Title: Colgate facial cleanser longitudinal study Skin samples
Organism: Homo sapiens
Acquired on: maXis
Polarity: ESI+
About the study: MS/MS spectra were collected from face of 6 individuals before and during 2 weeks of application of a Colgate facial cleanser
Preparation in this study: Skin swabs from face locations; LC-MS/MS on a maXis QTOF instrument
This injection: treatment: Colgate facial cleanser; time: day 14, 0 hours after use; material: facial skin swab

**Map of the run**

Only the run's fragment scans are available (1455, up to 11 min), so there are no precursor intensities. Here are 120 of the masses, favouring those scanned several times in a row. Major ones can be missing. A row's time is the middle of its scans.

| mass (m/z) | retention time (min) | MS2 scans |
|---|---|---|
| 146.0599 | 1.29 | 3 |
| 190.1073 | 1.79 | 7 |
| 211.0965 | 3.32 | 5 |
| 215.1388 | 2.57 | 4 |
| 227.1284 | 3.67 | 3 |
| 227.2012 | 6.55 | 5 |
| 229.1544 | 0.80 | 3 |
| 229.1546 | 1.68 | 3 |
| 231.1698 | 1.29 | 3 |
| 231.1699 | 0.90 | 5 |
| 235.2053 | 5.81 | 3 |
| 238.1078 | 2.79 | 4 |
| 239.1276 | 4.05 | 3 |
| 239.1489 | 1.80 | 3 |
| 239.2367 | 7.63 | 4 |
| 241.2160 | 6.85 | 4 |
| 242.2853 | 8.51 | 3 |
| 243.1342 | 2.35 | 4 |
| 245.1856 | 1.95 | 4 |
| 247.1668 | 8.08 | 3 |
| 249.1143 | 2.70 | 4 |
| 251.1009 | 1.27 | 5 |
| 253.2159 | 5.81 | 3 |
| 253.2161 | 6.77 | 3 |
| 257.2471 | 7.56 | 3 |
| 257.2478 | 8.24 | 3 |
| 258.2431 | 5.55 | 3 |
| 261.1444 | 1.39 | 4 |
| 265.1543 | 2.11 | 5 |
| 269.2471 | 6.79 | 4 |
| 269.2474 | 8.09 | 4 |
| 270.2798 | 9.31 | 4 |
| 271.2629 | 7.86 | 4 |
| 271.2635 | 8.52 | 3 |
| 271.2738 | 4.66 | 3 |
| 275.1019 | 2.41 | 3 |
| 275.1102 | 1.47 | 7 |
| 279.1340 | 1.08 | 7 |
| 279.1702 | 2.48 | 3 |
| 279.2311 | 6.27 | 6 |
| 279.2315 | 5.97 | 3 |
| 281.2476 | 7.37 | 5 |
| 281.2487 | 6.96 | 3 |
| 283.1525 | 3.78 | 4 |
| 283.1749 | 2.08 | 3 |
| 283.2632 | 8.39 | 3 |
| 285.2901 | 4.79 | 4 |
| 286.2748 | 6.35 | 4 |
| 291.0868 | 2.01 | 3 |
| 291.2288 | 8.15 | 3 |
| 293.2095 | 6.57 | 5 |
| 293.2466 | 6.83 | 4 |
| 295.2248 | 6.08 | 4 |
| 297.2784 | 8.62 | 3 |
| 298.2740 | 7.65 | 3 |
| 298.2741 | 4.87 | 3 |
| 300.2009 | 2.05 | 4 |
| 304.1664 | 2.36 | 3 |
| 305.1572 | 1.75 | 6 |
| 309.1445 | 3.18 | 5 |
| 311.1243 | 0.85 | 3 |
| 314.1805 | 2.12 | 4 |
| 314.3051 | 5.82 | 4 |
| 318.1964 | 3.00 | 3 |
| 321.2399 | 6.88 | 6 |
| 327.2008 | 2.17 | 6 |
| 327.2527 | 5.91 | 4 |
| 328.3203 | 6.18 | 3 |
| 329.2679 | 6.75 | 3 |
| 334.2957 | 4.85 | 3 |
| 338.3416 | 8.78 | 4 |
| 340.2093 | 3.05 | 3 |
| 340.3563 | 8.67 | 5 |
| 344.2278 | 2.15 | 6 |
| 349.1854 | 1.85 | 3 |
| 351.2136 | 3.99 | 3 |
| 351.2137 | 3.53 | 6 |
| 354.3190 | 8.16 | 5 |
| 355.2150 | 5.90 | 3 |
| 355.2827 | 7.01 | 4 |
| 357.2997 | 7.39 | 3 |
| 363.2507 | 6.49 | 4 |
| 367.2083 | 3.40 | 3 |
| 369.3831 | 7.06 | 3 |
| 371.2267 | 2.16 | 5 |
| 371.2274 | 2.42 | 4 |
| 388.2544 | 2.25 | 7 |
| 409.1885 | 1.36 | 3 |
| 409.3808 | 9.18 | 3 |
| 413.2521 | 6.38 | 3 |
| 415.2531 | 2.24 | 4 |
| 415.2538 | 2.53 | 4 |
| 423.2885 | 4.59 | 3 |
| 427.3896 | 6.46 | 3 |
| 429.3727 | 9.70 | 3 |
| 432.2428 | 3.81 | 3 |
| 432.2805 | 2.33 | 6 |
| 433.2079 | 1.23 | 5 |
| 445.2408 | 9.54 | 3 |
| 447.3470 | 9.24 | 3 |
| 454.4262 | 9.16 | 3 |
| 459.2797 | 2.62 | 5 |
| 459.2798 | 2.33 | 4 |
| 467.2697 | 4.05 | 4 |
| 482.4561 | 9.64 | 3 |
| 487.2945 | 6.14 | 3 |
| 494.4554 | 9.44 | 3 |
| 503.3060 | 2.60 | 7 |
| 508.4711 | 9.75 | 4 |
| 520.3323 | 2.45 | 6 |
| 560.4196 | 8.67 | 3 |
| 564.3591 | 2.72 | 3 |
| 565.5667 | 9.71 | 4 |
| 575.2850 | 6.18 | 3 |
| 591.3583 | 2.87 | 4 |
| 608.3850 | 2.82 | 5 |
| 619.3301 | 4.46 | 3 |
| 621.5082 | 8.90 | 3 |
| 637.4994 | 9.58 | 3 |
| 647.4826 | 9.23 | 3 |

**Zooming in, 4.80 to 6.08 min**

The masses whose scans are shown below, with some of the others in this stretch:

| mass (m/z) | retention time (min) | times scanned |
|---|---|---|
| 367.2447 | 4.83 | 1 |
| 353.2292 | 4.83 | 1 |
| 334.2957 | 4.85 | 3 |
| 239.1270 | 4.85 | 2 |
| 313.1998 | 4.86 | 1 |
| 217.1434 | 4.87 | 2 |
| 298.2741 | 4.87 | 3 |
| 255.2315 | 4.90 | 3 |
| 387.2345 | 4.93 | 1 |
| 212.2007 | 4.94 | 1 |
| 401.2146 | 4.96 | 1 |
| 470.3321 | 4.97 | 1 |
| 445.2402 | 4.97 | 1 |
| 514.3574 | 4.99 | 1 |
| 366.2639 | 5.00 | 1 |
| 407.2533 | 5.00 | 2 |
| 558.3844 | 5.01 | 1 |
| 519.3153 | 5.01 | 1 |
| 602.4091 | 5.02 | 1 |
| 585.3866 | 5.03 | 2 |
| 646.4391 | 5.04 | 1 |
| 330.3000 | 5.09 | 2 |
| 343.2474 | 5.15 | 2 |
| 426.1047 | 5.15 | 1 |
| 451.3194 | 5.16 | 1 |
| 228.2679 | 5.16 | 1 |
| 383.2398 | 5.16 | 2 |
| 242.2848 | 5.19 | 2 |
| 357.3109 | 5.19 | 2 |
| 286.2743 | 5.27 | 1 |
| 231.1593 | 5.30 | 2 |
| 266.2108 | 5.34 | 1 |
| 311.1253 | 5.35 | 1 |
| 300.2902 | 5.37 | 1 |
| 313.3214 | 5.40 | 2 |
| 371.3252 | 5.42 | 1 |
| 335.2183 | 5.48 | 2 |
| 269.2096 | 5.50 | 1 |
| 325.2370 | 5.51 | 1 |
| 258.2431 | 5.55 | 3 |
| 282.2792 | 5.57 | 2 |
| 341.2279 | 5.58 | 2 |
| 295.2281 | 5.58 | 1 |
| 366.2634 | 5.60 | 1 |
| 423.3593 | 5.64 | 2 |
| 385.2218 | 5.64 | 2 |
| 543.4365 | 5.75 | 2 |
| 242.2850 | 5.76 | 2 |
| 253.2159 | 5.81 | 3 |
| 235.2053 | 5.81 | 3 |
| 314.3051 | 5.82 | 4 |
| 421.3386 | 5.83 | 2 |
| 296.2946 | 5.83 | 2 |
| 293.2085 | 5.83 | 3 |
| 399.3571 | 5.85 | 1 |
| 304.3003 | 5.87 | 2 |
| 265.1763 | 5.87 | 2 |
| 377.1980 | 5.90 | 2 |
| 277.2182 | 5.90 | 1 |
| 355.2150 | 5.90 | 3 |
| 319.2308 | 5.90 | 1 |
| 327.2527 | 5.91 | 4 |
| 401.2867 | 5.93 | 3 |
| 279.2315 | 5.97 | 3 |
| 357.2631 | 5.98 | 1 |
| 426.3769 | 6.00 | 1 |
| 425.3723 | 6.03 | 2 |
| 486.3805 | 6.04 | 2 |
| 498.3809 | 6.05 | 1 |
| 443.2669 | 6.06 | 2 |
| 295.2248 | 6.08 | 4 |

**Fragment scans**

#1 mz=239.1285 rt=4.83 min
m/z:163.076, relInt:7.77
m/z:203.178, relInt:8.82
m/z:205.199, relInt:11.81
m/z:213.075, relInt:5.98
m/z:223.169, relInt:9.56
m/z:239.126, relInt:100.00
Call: Tentative composition C13H19O4+. This scan alone may not settle the call.

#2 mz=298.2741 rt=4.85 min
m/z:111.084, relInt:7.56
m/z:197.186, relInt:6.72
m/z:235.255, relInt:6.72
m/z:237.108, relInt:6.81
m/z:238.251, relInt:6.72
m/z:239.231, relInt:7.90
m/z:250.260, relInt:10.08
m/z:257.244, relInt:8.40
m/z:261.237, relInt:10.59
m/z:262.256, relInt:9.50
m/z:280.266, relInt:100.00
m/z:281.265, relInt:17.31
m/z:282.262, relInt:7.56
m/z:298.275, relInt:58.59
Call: Ion formula C18H36NO2+; adduct and structure open.

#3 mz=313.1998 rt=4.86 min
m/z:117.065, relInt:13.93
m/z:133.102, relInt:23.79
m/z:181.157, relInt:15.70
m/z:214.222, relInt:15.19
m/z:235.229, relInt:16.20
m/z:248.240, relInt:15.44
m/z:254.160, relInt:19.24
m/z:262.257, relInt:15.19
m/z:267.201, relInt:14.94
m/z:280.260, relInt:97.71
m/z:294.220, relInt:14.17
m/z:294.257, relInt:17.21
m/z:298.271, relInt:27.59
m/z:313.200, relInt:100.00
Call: Neutral losses: C5H8O4 to 181.157. Low-mass fragments fit 133.102 C10H13+. Formula: undetermined. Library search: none.

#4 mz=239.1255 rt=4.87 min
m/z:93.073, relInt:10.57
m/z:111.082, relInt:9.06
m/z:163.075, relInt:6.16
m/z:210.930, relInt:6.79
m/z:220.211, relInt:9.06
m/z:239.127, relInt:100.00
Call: Tentative composition C11H20NaO4+. This scan alone may not settle the call.

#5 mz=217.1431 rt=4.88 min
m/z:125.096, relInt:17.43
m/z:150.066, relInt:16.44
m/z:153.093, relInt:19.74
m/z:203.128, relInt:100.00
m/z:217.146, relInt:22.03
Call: C11H21O4+; most likely C11H20O4 as [M+H]+. No structure assigned. This scan alone may not settle the call. (p = 0.92).
Possible structures for C11H20O4 [M+H]+ (probability):
  Dimethyl azelate, COC(=O)CCCCCCCC(=O)OC (0.37)
  Undecanedioic acid, O=C(O)CCCCCCCCCC(=O)O (0.05)
  10-Methoxy-10-oxodecanoic acid, COC(=O)CCCCCCCCC(=O)O (0.04)
  none of these (0.54)

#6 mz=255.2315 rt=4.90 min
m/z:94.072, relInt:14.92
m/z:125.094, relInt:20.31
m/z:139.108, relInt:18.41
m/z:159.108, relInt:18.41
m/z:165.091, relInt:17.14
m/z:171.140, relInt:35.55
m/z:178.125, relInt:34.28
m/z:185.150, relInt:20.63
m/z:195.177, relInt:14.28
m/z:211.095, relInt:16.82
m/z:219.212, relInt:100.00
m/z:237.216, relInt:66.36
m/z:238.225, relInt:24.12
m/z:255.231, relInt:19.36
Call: C16H31O2+; most likely C16H30O2 as [M+H]+. No structure assigned. Some main peaks are unassigned, so the spectrum may be mixed.

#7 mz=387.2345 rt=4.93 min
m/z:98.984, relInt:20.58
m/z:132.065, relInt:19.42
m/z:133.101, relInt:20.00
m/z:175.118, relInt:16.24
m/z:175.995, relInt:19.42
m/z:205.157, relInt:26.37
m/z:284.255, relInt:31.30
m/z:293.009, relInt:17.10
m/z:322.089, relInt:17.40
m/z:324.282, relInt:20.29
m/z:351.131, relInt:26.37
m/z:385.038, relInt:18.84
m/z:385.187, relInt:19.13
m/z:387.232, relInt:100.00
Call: Ion formula C18H36NaO7+; adduct and structure open. Another ion of the same compound would help confirm this.

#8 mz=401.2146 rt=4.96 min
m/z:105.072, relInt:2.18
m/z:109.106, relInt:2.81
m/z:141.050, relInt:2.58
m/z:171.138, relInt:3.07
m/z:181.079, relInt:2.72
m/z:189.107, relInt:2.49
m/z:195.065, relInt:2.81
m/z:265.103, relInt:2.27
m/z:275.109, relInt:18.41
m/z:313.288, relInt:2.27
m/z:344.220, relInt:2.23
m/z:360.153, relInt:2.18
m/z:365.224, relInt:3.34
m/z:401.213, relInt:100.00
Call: Tentative composition C18H34NaO8+. This scan alone may not settle the call.

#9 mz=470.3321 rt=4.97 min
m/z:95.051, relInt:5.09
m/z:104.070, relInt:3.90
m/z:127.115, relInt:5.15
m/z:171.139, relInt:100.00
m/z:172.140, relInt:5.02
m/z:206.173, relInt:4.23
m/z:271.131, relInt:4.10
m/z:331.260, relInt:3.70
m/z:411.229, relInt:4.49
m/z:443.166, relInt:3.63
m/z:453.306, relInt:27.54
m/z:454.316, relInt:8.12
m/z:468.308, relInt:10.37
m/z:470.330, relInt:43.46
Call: Neutral losses: NH3 to 453.306. Tentative composition C22H48NO9+. Another ion of the same compound would help confirm this. (p = 0.88)

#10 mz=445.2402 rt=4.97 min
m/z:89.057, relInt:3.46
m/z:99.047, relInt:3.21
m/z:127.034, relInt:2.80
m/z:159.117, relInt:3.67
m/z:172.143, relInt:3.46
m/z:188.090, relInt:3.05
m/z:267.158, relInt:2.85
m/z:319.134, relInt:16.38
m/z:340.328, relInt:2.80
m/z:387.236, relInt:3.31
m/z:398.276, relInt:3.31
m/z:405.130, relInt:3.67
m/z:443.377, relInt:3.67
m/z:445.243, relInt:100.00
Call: Ion formula C20H38NaO9+; adduct and structure open. This scan alone may not settle the call.

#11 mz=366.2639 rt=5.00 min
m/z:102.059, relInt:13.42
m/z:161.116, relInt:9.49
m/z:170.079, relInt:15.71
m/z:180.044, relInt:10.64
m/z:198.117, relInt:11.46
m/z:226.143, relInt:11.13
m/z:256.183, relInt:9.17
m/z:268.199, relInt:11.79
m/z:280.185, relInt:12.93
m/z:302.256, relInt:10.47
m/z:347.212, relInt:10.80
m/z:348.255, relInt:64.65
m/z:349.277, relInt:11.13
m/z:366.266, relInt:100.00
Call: Neutral losses: H2O to 348.255. Tentative composition C21H36NO4+.

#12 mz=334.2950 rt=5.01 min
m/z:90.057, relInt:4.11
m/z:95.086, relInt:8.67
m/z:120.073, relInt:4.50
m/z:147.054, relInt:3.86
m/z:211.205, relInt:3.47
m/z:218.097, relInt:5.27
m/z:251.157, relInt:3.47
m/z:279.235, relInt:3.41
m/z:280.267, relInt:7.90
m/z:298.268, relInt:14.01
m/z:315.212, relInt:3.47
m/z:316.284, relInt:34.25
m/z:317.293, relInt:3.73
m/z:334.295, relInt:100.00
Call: Neutral losses: H2O to 316.284. C18H40NO4+; most likely C18H39NO4 as [M+H]+. No structure assigned.

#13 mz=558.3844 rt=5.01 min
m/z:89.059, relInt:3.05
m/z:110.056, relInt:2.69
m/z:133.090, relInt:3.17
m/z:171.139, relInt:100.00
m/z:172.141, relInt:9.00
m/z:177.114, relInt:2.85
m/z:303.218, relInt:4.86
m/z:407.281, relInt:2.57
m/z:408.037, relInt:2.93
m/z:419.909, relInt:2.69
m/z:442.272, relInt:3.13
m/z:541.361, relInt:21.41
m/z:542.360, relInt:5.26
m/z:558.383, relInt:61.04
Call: Neutral losses: NH3 to 541.361. [M+NH4]+ of C26H52O11, probably CCCCCCCC(=O)OCCOCCOCCOCCOCCOCCOCCOCCOCCO. (p = 0.71). Likely class: Fatty Acyls.
Possible structures for C26H52O11 [M+NH4]+ (probability):
  CCCCCCCC(=O)OCCOCCOCCOCCOCCOCCOCCOCCOCCO (0.71)
  CCCCC(CC)C(=O)OCCOCCOCCOCCOCCOCCOCCOCCOCCO (0.05)
  none of these (0.24)

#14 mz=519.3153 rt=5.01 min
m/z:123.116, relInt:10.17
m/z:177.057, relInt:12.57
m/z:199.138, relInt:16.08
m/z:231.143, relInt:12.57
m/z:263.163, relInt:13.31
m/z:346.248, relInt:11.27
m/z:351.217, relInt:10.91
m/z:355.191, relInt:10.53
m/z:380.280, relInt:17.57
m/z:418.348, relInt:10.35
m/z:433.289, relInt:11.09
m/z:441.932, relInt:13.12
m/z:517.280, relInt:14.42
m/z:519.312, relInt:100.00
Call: Ion formula C24H48NaO10+; adduct and structure open. Another ion of the same compound would help confirm this.

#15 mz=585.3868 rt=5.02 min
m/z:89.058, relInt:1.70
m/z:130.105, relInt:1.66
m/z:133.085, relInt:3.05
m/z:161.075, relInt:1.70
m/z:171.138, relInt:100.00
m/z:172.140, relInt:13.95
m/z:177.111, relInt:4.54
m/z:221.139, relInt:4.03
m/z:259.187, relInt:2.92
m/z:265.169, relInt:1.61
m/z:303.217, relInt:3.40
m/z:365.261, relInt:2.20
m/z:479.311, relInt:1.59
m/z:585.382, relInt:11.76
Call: Tentative composition C28H57O12+. This scan alone may not settle the call. (p = 0.82).
Possible structures for C28H56O12 [M+H]+ (probability):
  CCCCCCCC(=O)OCCOCCOCCOCCOCCOCCOCCOCCOCCOCCO (0.07)
  CCCCC(CC)C(=O)OCCOCCOCCOCCOCCOCCOCCOCCOCCOCCO (0.04)
  none of these (0.89)

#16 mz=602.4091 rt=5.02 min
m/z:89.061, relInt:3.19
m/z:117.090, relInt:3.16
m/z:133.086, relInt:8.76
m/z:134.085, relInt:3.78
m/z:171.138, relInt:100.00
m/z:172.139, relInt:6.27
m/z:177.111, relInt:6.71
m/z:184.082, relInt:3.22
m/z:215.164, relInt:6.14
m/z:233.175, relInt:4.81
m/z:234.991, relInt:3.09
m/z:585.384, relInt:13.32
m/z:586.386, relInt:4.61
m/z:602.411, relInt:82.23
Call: Neutral losses: NH3 to 585.384. [M+NH4]+ of C28H56O12; best candidate, uncertain: CCCCCCCC(=O)OCCOCCOCCOCCOCCOCCOCCOCCOCCOCCO. (p = 0.54).
Possible structures for C28H56O12 [M+NH4]+ (probability):
  CCCCCCCC(=O)OCCOCCOCCOCCOCCOCCOCCOCCOCCOCCO (0.54)
  CCCCC(CC)C(=O)OCCOCCOCCOCCOCCOCCOCCOCCOCCOCCO (0.19)
  none of these (0.27)

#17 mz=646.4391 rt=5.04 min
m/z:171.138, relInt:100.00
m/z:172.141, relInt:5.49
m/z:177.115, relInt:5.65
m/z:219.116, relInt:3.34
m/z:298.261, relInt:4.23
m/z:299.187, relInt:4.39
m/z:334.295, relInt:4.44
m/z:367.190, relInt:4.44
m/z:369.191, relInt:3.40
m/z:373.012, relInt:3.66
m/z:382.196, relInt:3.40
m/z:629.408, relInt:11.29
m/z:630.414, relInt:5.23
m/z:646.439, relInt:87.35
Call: Tentative composition C30H64NO13+. Another ion of the same compound would help confirm this. (p = 0.62)

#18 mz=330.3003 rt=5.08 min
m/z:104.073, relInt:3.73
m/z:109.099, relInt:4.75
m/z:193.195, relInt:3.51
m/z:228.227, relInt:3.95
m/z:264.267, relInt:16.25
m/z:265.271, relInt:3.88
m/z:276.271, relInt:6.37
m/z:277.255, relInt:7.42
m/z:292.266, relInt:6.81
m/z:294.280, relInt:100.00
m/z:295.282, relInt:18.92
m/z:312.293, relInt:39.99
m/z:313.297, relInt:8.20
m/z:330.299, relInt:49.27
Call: Neutral losses: 2 H2O to 294.280. Ion formula C19H40NO3+; adduct and structure open. This scan alone may not settle the call. (p = 0.95)

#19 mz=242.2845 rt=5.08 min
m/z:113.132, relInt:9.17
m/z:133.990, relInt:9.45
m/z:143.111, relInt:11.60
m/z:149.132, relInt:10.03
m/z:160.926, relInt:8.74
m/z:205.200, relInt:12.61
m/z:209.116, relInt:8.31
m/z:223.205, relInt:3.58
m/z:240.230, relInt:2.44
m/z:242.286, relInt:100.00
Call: Tentative composition C16H36N+.

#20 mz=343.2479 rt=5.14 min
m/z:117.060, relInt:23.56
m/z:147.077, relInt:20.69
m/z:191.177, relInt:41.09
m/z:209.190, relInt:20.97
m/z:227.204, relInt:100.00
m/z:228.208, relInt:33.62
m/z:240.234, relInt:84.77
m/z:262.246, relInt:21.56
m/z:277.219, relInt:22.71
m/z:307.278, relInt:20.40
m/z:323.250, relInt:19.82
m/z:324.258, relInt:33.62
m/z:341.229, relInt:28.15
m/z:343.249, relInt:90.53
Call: Tentative composition C19H35O5+. This scan alone may not settle the call. Some main peaks are unassigned, so the spectrum may be mixed.

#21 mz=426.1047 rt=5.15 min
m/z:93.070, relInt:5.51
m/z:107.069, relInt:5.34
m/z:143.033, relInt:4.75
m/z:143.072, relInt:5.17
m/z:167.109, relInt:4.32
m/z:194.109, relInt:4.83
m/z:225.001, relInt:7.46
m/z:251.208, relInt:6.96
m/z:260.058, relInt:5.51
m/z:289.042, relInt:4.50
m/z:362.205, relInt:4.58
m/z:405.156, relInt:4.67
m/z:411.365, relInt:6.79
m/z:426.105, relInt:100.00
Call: Tentative composition C21H22ClNNaO5+. Another ion of the same compound would help confirm this.

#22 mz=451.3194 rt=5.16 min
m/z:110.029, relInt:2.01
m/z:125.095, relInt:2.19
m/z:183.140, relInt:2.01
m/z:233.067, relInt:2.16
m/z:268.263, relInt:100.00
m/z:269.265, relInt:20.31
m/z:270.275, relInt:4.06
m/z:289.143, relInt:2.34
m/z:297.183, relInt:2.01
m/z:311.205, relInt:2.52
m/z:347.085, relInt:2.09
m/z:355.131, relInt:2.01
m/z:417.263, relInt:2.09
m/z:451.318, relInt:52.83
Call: Tentative composition C22H47N2O5S+. (p = 0.54).
Possible structures for C22H46N2O5S [M+H]+ (probability):
  CCCCCCCCCCCCCC(=O)NCCC[N+](C)(C)CC(O)CS(=O)(=O)[O-] (0.22)
  none of these (0.78)

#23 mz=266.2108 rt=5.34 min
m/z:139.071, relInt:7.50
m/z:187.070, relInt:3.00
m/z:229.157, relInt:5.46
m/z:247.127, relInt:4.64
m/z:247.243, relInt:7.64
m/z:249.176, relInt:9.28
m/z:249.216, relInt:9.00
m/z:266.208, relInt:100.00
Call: Tentative composition C14H29NNaO2+. Another ion of the same compound would help confirm this.

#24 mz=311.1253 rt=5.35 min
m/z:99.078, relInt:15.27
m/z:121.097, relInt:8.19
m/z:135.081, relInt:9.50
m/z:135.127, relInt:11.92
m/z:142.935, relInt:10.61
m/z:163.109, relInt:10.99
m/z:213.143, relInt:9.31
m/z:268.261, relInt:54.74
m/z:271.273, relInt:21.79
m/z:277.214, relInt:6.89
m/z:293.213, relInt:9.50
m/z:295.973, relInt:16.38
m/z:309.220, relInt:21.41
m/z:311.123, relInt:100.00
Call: Tentative composition C14H19N2O6+. The call may need more than this one scan.

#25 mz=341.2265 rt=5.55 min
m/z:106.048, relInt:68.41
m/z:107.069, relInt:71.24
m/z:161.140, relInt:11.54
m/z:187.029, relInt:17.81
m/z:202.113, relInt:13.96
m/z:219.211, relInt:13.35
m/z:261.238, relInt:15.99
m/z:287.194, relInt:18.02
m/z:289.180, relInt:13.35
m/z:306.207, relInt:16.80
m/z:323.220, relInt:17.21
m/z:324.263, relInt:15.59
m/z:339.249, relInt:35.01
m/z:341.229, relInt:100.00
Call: Neutral losses: 3 H2O to 287.194. Low-mass fragments fit 161.140 C6H17N4O+, 107.069 C4H11O3+. Formula: undetermined. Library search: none.

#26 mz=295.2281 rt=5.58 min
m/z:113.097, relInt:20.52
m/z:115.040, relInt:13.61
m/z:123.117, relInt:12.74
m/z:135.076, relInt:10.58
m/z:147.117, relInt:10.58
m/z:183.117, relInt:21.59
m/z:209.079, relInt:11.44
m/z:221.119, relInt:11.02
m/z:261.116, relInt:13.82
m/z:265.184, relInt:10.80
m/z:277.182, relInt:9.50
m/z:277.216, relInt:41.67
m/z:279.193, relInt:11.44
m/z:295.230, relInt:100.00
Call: Neutral losses: H2O to 277.216. Low-mass fragments fit 147.117 C11H15+, 123.117 C9H15+. Formula: undetermined. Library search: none.

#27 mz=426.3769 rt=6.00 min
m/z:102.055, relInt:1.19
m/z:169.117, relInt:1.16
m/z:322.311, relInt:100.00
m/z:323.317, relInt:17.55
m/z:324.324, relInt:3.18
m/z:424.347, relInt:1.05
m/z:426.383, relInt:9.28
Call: C25H49N2O3+; most likely C25H48N2O3 as [M+H]+. No structure assigned. The selected precursor is its M+1 isotope peak. (p = 0.86)

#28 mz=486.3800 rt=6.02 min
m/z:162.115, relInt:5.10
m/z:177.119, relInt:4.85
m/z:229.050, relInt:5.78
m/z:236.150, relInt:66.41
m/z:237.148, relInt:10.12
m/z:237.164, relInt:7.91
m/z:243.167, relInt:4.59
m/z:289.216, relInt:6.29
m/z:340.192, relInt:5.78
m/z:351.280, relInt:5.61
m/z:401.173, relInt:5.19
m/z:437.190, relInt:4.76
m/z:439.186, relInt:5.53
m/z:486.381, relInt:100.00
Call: Tentative composition C27H52NO6+. This scan alone may not settle the call. (p = 0.82)

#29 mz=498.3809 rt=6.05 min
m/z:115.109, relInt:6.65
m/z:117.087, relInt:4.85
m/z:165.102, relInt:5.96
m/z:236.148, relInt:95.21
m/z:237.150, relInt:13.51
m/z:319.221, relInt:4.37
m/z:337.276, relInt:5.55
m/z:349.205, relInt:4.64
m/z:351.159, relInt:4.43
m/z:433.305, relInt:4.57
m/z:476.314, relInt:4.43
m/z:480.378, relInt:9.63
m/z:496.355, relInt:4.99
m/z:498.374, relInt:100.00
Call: Tentative composition C28H52NO6+. This scan alone may not settle the call. (p = 0.82)

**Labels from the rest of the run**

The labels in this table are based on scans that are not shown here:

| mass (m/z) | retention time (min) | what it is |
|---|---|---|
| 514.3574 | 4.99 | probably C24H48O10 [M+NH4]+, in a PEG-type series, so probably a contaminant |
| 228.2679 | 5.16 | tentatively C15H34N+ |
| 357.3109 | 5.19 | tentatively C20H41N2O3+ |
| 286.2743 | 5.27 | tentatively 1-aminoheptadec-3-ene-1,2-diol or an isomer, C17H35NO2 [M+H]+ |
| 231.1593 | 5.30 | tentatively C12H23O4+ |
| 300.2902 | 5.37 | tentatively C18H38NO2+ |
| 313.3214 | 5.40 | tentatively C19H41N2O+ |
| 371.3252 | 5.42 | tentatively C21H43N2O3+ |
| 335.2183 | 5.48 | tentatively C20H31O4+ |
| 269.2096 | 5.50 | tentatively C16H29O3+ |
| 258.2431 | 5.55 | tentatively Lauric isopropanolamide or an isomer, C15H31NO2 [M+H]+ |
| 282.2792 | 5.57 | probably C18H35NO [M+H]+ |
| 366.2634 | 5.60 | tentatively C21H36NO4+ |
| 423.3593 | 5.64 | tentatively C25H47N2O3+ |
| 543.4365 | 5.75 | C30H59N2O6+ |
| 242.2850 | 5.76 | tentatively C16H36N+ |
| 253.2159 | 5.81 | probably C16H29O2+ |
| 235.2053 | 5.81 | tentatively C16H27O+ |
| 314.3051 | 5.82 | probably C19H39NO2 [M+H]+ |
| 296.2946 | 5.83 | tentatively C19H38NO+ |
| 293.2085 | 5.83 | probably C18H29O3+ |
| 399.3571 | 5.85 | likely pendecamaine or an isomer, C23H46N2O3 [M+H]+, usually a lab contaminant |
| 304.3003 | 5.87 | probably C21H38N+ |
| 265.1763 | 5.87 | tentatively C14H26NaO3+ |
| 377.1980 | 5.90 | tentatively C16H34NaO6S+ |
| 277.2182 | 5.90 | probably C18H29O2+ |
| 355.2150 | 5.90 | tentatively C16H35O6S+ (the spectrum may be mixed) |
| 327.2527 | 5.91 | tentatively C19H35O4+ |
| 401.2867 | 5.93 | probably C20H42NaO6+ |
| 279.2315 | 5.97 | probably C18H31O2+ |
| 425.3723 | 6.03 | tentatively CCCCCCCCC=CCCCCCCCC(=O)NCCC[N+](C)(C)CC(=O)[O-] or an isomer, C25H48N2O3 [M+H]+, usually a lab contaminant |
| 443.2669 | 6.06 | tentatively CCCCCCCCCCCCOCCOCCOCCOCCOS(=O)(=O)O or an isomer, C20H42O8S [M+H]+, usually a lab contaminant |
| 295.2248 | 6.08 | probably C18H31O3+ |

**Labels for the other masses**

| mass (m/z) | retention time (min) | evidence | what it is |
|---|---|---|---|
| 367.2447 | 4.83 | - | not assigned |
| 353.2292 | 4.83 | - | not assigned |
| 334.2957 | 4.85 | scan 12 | probably C18H39NO4 [M+H]+ |
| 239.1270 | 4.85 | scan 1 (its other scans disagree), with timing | tentatively C13H19O4+, though it may just be [M+Na]+ of the molecule that gives 217.1434 (C11H20O4) |
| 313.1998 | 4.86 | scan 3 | not assigned |
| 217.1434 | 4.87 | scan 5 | probably C11H20O4 [M+H]+ |
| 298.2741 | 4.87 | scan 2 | probably C18H36NO2+ |
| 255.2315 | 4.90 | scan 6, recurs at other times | probably C16H30O2 [M+H]+ (the spectrum may be mixed) (perhaps background, or a peak's tail) |
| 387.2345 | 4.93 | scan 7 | probably C18H36NaO7+ |
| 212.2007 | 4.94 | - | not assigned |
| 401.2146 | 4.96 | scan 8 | tentatively C18H34NaO8+ |
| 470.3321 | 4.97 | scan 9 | tentatively C22H48NO9+, in a PEG-type series, so probably a contaminant |
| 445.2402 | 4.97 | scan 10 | probably C20H38NaO9+ |
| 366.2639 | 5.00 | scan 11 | tentatively C21H36NO4+ |
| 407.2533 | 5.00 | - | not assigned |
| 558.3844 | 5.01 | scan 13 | likely CCCCCCCC(=O)OCCOCCOCCOCCOCCOCCOCCOCCOCCO, C26H52O11 [M+NH4]+, usually a lab contaminant |
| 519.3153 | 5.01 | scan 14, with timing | probably [M+Na]+ of the molecule that gives 514.3574 (C24H48O10), in a PEG-type series, so probably a contaminant |
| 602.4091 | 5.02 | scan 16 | tentatively CCCCCCCC(=O)OCCOCCOCCOCCOCCOCCOCCOCCOCCOCCO, C28H56O12 [M+NH4]+, usually a lab contaminant |
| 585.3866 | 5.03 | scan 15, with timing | probably [M+H]+ of the molecule that gives 602.4091 (tentatively CCCCCCCC(=O)OCCOCCOCCOCCOCCOCCOCCOCCOCCOCCO), usually a lab contaminant |
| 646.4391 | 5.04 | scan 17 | tentatively C30H64NO13+, in a PEG-type series, so probably a contaminant |
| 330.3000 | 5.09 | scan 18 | probably C19H40NO3+ |
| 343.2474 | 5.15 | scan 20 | tentatively C19H35O5+ (the spectrum may be mixed) |
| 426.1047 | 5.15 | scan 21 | tentatively C21H22ClNNaO5+ |
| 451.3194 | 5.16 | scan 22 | tentatively C22H47N2O5S+ |
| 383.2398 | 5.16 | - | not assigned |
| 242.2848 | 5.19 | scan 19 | tentatively C16H36N+ |
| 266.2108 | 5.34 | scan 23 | tentatively C14H29NNaO2+ |
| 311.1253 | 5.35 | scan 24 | tentatively C14H19N2O6+ |
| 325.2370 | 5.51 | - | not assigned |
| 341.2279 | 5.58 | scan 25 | not assigned |
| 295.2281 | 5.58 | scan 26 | not assigned |
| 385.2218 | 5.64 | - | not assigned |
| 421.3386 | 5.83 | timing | probably [M+Na]+ of the molecule that gives 399.3571 (likely pendecamaine or an isomer), usually a lab contaminant |
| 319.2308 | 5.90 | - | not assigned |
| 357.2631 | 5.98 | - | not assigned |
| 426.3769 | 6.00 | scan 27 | perhaps an isotope peak of C25H49N2O3+ |
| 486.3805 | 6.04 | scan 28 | tentatively C27H52NO6+ |
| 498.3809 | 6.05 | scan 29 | tentatively C28H52NO6+ |

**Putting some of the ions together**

- At 4.99 min, 2 masses probably come from one molecule, C24H48O10, in a PEG-type series, so probably a contaminant: 514.3574 [M+NH4]+ and 519.3153 [M+Na]+.
- At 5.02 min, 2 masses probably come from one molecule, tentatively CCCCCCCC(=O)OCCOCCOCCOCCOCCOCCOCCOCCOCCOCCO (C28H56O12), usually a lab contaminant: 602.4091 [M+NH4]+ and 585.3866 [M+H]+.
- At 5.85 min, 2 masses probably come from one molecule, likely pendecamaine or an isomer (C23H46N2O3), usually a lab contaminant: 399.3571 [M+H]+ and 421.3386 [M+Na]+.